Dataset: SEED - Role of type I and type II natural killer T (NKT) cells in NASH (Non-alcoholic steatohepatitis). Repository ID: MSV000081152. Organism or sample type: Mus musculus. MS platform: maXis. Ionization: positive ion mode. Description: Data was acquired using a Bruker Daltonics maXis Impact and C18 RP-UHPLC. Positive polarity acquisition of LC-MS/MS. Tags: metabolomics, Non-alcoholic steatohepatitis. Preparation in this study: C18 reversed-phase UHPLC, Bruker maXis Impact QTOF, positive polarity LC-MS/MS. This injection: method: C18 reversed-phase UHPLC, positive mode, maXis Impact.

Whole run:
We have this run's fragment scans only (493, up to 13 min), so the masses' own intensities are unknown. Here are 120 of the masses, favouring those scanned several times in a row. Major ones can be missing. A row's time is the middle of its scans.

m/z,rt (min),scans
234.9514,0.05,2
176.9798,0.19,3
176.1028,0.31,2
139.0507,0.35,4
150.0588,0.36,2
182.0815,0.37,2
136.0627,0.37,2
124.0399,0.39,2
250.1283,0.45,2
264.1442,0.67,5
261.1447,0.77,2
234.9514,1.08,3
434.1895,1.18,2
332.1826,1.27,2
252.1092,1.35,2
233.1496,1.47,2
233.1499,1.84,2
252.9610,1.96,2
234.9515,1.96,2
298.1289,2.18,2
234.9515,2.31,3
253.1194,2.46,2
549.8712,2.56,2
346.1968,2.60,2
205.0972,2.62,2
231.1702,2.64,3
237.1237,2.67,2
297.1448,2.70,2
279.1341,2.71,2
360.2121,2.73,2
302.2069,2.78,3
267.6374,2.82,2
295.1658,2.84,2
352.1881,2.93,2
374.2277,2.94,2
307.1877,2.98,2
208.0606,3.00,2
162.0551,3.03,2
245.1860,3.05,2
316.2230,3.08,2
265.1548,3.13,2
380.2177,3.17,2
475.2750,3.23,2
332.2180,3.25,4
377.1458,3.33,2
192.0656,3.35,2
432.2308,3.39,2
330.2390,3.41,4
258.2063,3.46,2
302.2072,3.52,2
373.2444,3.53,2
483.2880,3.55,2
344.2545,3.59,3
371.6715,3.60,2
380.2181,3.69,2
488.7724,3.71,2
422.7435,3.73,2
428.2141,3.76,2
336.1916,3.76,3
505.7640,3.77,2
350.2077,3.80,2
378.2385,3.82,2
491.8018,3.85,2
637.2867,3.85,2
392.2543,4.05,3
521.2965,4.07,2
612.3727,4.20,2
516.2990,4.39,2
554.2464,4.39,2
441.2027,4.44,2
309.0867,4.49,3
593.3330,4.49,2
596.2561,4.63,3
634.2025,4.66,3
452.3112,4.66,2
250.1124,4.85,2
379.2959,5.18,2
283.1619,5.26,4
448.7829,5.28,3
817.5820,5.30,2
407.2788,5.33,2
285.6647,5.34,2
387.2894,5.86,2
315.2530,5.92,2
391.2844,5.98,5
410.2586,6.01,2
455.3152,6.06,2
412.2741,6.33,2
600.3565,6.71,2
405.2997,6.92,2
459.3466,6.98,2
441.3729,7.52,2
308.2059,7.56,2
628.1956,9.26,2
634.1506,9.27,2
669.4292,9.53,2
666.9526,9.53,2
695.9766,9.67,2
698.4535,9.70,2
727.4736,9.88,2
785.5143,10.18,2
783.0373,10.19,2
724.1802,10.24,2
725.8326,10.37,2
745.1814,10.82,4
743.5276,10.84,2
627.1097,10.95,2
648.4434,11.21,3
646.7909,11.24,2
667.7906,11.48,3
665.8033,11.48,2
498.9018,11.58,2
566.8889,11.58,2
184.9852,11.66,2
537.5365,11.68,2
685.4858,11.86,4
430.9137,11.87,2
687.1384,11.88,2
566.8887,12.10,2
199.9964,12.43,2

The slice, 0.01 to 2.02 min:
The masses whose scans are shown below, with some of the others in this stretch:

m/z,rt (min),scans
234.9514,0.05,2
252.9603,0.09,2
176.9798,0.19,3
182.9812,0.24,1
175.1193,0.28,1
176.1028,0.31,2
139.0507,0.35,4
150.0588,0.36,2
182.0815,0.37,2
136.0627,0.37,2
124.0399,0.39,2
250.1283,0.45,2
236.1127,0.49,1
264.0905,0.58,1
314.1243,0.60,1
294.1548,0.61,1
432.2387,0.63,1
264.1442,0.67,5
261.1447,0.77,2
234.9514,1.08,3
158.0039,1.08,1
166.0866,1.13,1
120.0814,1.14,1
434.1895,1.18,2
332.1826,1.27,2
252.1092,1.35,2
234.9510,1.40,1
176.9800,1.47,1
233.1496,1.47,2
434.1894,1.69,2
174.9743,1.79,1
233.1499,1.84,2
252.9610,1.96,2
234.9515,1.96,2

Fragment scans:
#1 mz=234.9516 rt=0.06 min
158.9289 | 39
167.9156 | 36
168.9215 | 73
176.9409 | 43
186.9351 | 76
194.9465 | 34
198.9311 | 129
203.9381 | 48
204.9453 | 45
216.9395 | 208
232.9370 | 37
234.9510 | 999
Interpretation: Likely inorganic or metal-containing ion.

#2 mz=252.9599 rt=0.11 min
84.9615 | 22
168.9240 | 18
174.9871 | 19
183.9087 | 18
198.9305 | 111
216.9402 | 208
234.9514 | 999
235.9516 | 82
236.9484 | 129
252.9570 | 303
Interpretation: Likely inorganic or metal-containing ion.

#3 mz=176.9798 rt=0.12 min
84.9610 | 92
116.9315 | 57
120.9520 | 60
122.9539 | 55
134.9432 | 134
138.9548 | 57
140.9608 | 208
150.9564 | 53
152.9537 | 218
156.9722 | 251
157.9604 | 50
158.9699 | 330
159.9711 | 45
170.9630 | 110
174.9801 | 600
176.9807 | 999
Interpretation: Likely inorganic or metal-containing ion.

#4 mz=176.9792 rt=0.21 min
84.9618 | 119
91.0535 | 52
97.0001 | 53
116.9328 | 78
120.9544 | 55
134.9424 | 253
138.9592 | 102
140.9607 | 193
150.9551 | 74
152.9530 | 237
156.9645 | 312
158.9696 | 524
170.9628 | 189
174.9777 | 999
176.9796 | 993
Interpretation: Likely inorganic or metal-containing ion.

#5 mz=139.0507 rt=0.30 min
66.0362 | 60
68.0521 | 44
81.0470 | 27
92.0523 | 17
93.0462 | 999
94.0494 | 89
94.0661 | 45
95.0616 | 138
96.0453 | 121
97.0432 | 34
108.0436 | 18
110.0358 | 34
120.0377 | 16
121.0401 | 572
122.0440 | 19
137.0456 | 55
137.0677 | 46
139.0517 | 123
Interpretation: Tentative composition C6H7N2O2+. A better scan would help confirm this.

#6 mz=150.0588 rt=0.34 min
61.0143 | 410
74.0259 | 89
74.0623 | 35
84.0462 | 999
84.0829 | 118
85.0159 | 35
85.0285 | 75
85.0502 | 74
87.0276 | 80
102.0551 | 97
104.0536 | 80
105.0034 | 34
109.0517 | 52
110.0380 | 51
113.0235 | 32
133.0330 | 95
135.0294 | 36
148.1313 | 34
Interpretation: Ion formula C5H12NO2S+; adduct and structure open. A better scan would help confirm this. Some main peaks are unassigned, so the spectrum may be mixed.

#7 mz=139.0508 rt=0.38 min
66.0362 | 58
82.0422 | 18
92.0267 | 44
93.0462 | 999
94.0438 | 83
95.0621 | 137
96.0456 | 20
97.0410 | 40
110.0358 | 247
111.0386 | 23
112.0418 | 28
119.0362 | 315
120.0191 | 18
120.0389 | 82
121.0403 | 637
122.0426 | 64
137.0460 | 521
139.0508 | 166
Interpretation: Likely Urocanic acid, O=C(O)C=Cc1cnc[nH]1 (C6H6N2O2, [M+H]+).

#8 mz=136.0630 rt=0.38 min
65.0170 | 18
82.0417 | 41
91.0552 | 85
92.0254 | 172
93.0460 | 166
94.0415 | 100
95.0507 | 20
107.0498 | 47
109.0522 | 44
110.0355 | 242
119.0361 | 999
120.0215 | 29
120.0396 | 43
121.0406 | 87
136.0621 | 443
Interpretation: Mass differences fit NH3 to 119.0361.

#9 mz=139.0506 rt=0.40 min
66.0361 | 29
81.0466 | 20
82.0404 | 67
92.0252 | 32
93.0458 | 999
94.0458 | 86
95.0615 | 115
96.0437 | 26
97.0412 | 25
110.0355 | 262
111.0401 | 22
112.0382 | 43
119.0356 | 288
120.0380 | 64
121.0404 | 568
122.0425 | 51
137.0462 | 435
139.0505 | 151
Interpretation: C6H7N2O2+; most likely C6H6N2O2 as [M+H]+. No structure assigned. A better scan would help confirm this.
Peak formulas, by exact mass: m/z 93.0458 C5H5N2+ (CH2O2 lost); m/z 95.0615 C5H7N2+ (CO2 lost); m/z 121.0404 C6H5N2O+ (H2O lost)
Structure candidates for C6H6N2O2 [M+H]+, most likely first: Urocanic acid, O=C(O)C=Cc1cnc[nH]1 13%; Nicoxamat, O=C(NO)c1cccnc1 6%; 2-aminonicotinic acid, Nc1ncccc1C(=O)O 6%; 1H-1,4-diazepine-2-carboxylic acid, O=C(O)C1=CN=CC=CN1 3%; other 72%

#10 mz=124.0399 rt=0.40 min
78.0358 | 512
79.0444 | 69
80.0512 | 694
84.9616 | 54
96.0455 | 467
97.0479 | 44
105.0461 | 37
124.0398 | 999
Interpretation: Tentative composition C6H6NO2+. Possibly formed in the source.

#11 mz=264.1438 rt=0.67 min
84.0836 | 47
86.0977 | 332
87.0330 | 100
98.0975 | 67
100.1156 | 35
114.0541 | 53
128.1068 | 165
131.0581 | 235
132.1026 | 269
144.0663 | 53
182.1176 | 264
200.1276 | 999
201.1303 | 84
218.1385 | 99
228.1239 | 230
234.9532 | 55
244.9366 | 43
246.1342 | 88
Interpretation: Ion formula C11H22NO6+; adduct and structure open. A better scan would help confirm this.

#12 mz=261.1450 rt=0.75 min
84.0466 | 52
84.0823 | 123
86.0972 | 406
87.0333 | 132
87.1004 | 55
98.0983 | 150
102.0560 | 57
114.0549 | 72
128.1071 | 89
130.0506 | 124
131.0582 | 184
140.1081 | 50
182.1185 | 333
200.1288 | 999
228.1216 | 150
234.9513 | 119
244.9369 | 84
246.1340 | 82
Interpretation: Tentative composition C11H21N2O5+.
Peak formulas, by exact mass: m/z 86.0972 C5H12N+; m/z 102.0560 C4H8NO2+; m/z 114.0549 C5H8NO2+; m/z 128.1071 C7H14NO+; m/z 130.0506 C5H8NO3+; m/z 140.1081 C8H14NO+; m/z 182.1185 C10H16NO2+ (CH5NO3 lost); m/z 200.1288 C10H18NO3+ (CH3NO2 lost)

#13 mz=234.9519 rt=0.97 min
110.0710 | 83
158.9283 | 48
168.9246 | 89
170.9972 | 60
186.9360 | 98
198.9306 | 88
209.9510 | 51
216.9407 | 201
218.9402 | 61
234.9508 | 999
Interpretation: Likely inorganic or metal-containing ion.

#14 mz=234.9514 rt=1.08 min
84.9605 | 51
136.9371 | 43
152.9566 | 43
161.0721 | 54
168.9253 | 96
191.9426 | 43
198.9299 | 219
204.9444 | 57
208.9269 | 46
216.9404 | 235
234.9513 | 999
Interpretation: Likely inorganic or metal-containing ion.

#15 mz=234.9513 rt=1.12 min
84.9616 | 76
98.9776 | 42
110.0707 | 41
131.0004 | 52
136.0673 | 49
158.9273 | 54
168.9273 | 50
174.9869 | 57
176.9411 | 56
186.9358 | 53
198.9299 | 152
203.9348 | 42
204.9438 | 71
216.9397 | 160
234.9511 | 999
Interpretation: Likely inorganic or metal-containing ion.

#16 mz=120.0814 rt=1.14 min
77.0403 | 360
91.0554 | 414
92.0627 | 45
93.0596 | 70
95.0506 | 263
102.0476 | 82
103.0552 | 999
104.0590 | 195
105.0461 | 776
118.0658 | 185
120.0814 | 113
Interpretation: Mass differences fit NH3 to 103.0552. By mass alone: 118.0658 C8H8N+.

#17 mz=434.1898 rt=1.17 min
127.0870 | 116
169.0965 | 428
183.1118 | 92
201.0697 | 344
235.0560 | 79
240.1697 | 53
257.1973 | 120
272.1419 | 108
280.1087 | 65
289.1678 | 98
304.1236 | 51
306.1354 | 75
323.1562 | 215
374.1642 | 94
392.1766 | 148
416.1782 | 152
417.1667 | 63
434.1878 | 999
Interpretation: C17H32N5O4S2+; most likely C17H31N5O4S2 as [M+H]+. No structure assigned. A better scan would help confirm this.
Peak formulas, by exact mass: m/z 127.0870 C6H11N2O+; m/z 169.0965 C6H11N5O+•; m/z 183.1118 C7H13N5O+•; m/z 257.1973 C12H25N4O2+; m/z 280.1087 C8H18N5O4S+; m/z 304.1236 C14H18N5OS+; m/z 416.1782 C17H30N5O3S2+ (H2O lost); m/z 434.1878 precursor

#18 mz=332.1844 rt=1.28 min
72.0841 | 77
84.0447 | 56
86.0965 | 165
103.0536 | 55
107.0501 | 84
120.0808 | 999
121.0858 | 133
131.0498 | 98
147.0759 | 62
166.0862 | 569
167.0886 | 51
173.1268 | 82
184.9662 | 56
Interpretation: By mass alone: 86.0965 C5H12N+, 84.0447 C4H6NO+. Tentative formulas, best first: C19H26NO4+ 0.37.

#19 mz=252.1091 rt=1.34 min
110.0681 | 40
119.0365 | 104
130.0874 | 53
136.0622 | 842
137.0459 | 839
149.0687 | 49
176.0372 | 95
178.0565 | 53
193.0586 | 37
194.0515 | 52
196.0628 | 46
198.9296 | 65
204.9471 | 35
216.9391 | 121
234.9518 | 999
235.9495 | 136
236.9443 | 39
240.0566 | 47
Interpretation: Tentative composition C10H14N5O3+.
Peak formulas, by exact mass: m/z 130.0874 C6H12NO2+; m/z 136.0622 C5H6N5+; m/z 137.0459 C5H5N4O+

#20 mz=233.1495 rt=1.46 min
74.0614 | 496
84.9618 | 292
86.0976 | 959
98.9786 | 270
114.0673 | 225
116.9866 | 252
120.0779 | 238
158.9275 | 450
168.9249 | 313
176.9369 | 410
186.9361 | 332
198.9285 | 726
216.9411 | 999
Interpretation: Tentative composition C10H21N2O4+. Some main peaks are unassigned, so the spectrum may be mixed.

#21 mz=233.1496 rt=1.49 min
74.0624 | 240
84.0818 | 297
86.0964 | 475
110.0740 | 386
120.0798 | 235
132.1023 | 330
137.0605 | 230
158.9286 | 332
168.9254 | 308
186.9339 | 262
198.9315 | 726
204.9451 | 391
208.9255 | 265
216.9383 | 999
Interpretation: Tentative composition C10H21N2O4+. Some main peaks are unassigned, so the spectrum may be mixed.

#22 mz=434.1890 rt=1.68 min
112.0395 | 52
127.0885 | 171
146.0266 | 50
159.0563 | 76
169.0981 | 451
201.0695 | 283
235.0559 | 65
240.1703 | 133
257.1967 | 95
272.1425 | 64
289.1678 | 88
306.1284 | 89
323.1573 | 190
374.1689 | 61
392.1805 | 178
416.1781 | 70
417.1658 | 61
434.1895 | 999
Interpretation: C17H32N5O4S2+; most likely C17H31N5O4S2 as [M+H]+. No structure assigned. A better scan would help confirm this.
Peak formulas, by exact mass: m/z 112.0395 C5H6NO2+; m/z 146.0266 C5H8NO2S+; m/z 159.0563 C9H7N2O+; m/z 169.0981 C8H13N2O2+; m/z 272.1425 C12H22N3O2S+; m/z 306.1284 C15H20N3O2S+; m/z 323.1573 C12H27N4O2S2+; m/z 374.1689 C15H28N5O2S2+ (C2H4O2 lost); m/z 392.1805 C15H30N5O3S2+ (C2H2O lost); m/z 416.1781 C17H30N5O3S2+ (H2O lost); m/z 434.1895 precursor

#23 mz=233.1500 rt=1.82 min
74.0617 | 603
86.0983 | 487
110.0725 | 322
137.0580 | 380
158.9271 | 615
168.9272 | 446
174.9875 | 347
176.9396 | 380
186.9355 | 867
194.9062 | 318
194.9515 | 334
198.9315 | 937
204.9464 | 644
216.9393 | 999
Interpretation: Tentative composition C10H21N2O4+. Some main peaks are unassigned, so the spectrum may be mixed.

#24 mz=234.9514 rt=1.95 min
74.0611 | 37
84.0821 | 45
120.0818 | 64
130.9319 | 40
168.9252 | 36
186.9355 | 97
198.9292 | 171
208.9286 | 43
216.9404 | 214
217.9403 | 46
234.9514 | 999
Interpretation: Likely inorganic or metal-containing ion.

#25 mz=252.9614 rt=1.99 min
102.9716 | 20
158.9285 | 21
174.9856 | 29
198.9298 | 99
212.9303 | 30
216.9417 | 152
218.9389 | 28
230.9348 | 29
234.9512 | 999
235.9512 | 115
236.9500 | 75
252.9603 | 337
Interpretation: Likely inorganic or metal-containing ion.

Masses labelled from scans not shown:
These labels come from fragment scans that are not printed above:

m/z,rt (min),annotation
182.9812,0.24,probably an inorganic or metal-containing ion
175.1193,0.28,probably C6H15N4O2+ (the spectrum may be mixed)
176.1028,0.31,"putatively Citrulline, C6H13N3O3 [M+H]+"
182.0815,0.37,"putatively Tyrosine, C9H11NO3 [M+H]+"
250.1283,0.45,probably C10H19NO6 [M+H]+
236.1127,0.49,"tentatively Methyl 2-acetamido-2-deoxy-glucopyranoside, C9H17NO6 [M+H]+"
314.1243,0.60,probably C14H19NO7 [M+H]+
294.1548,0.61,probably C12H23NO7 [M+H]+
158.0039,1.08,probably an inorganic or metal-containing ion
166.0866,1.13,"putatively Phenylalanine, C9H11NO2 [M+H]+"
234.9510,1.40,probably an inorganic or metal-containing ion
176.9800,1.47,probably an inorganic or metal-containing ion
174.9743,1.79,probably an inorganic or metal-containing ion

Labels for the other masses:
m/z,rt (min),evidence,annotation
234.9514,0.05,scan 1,probably an inorganic or metal-containing ion
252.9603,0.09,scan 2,probably an inorganic or metal-containing ion
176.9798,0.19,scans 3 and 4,probably an inorganic or metal-containing ion
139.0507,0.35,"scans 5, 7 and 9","likely Urocanic acid, C6H6N2O2 [M+H]+"
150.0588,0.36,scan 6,probably C5H12NO2S+ (the spectrum may be mixed)
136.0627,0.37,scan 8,unassigned
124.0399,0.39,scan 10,tentatively C6H6NO2+
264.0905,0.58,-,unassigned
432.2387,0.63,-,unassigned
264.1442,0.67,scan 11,probably C11H22NO6+
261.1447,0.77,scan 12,tentatively C11H21N2O5+
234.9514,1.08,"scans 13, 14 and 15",probably an inorganic or metal-containing ion
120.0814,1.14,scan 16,unassigned
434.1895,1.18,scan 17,probably C17H31N5O4S2 [M+H]+
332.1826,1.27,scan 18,unassigned
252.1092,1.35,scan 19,tentatively C10H14N5O3+
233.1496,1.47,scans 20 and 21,tentatively C10H21N2O4+ (the spectrum may be mixed)
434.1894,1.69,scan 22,probably C17H31N5O4S2 [M+H]+
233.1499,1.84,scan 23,tentatively C10H21N2O4+ (the spectrum may be mixed)
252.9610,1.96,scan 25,probably an inorganic or metal-containing ion
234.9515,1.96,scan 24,probably an inorganic or metal-containing ion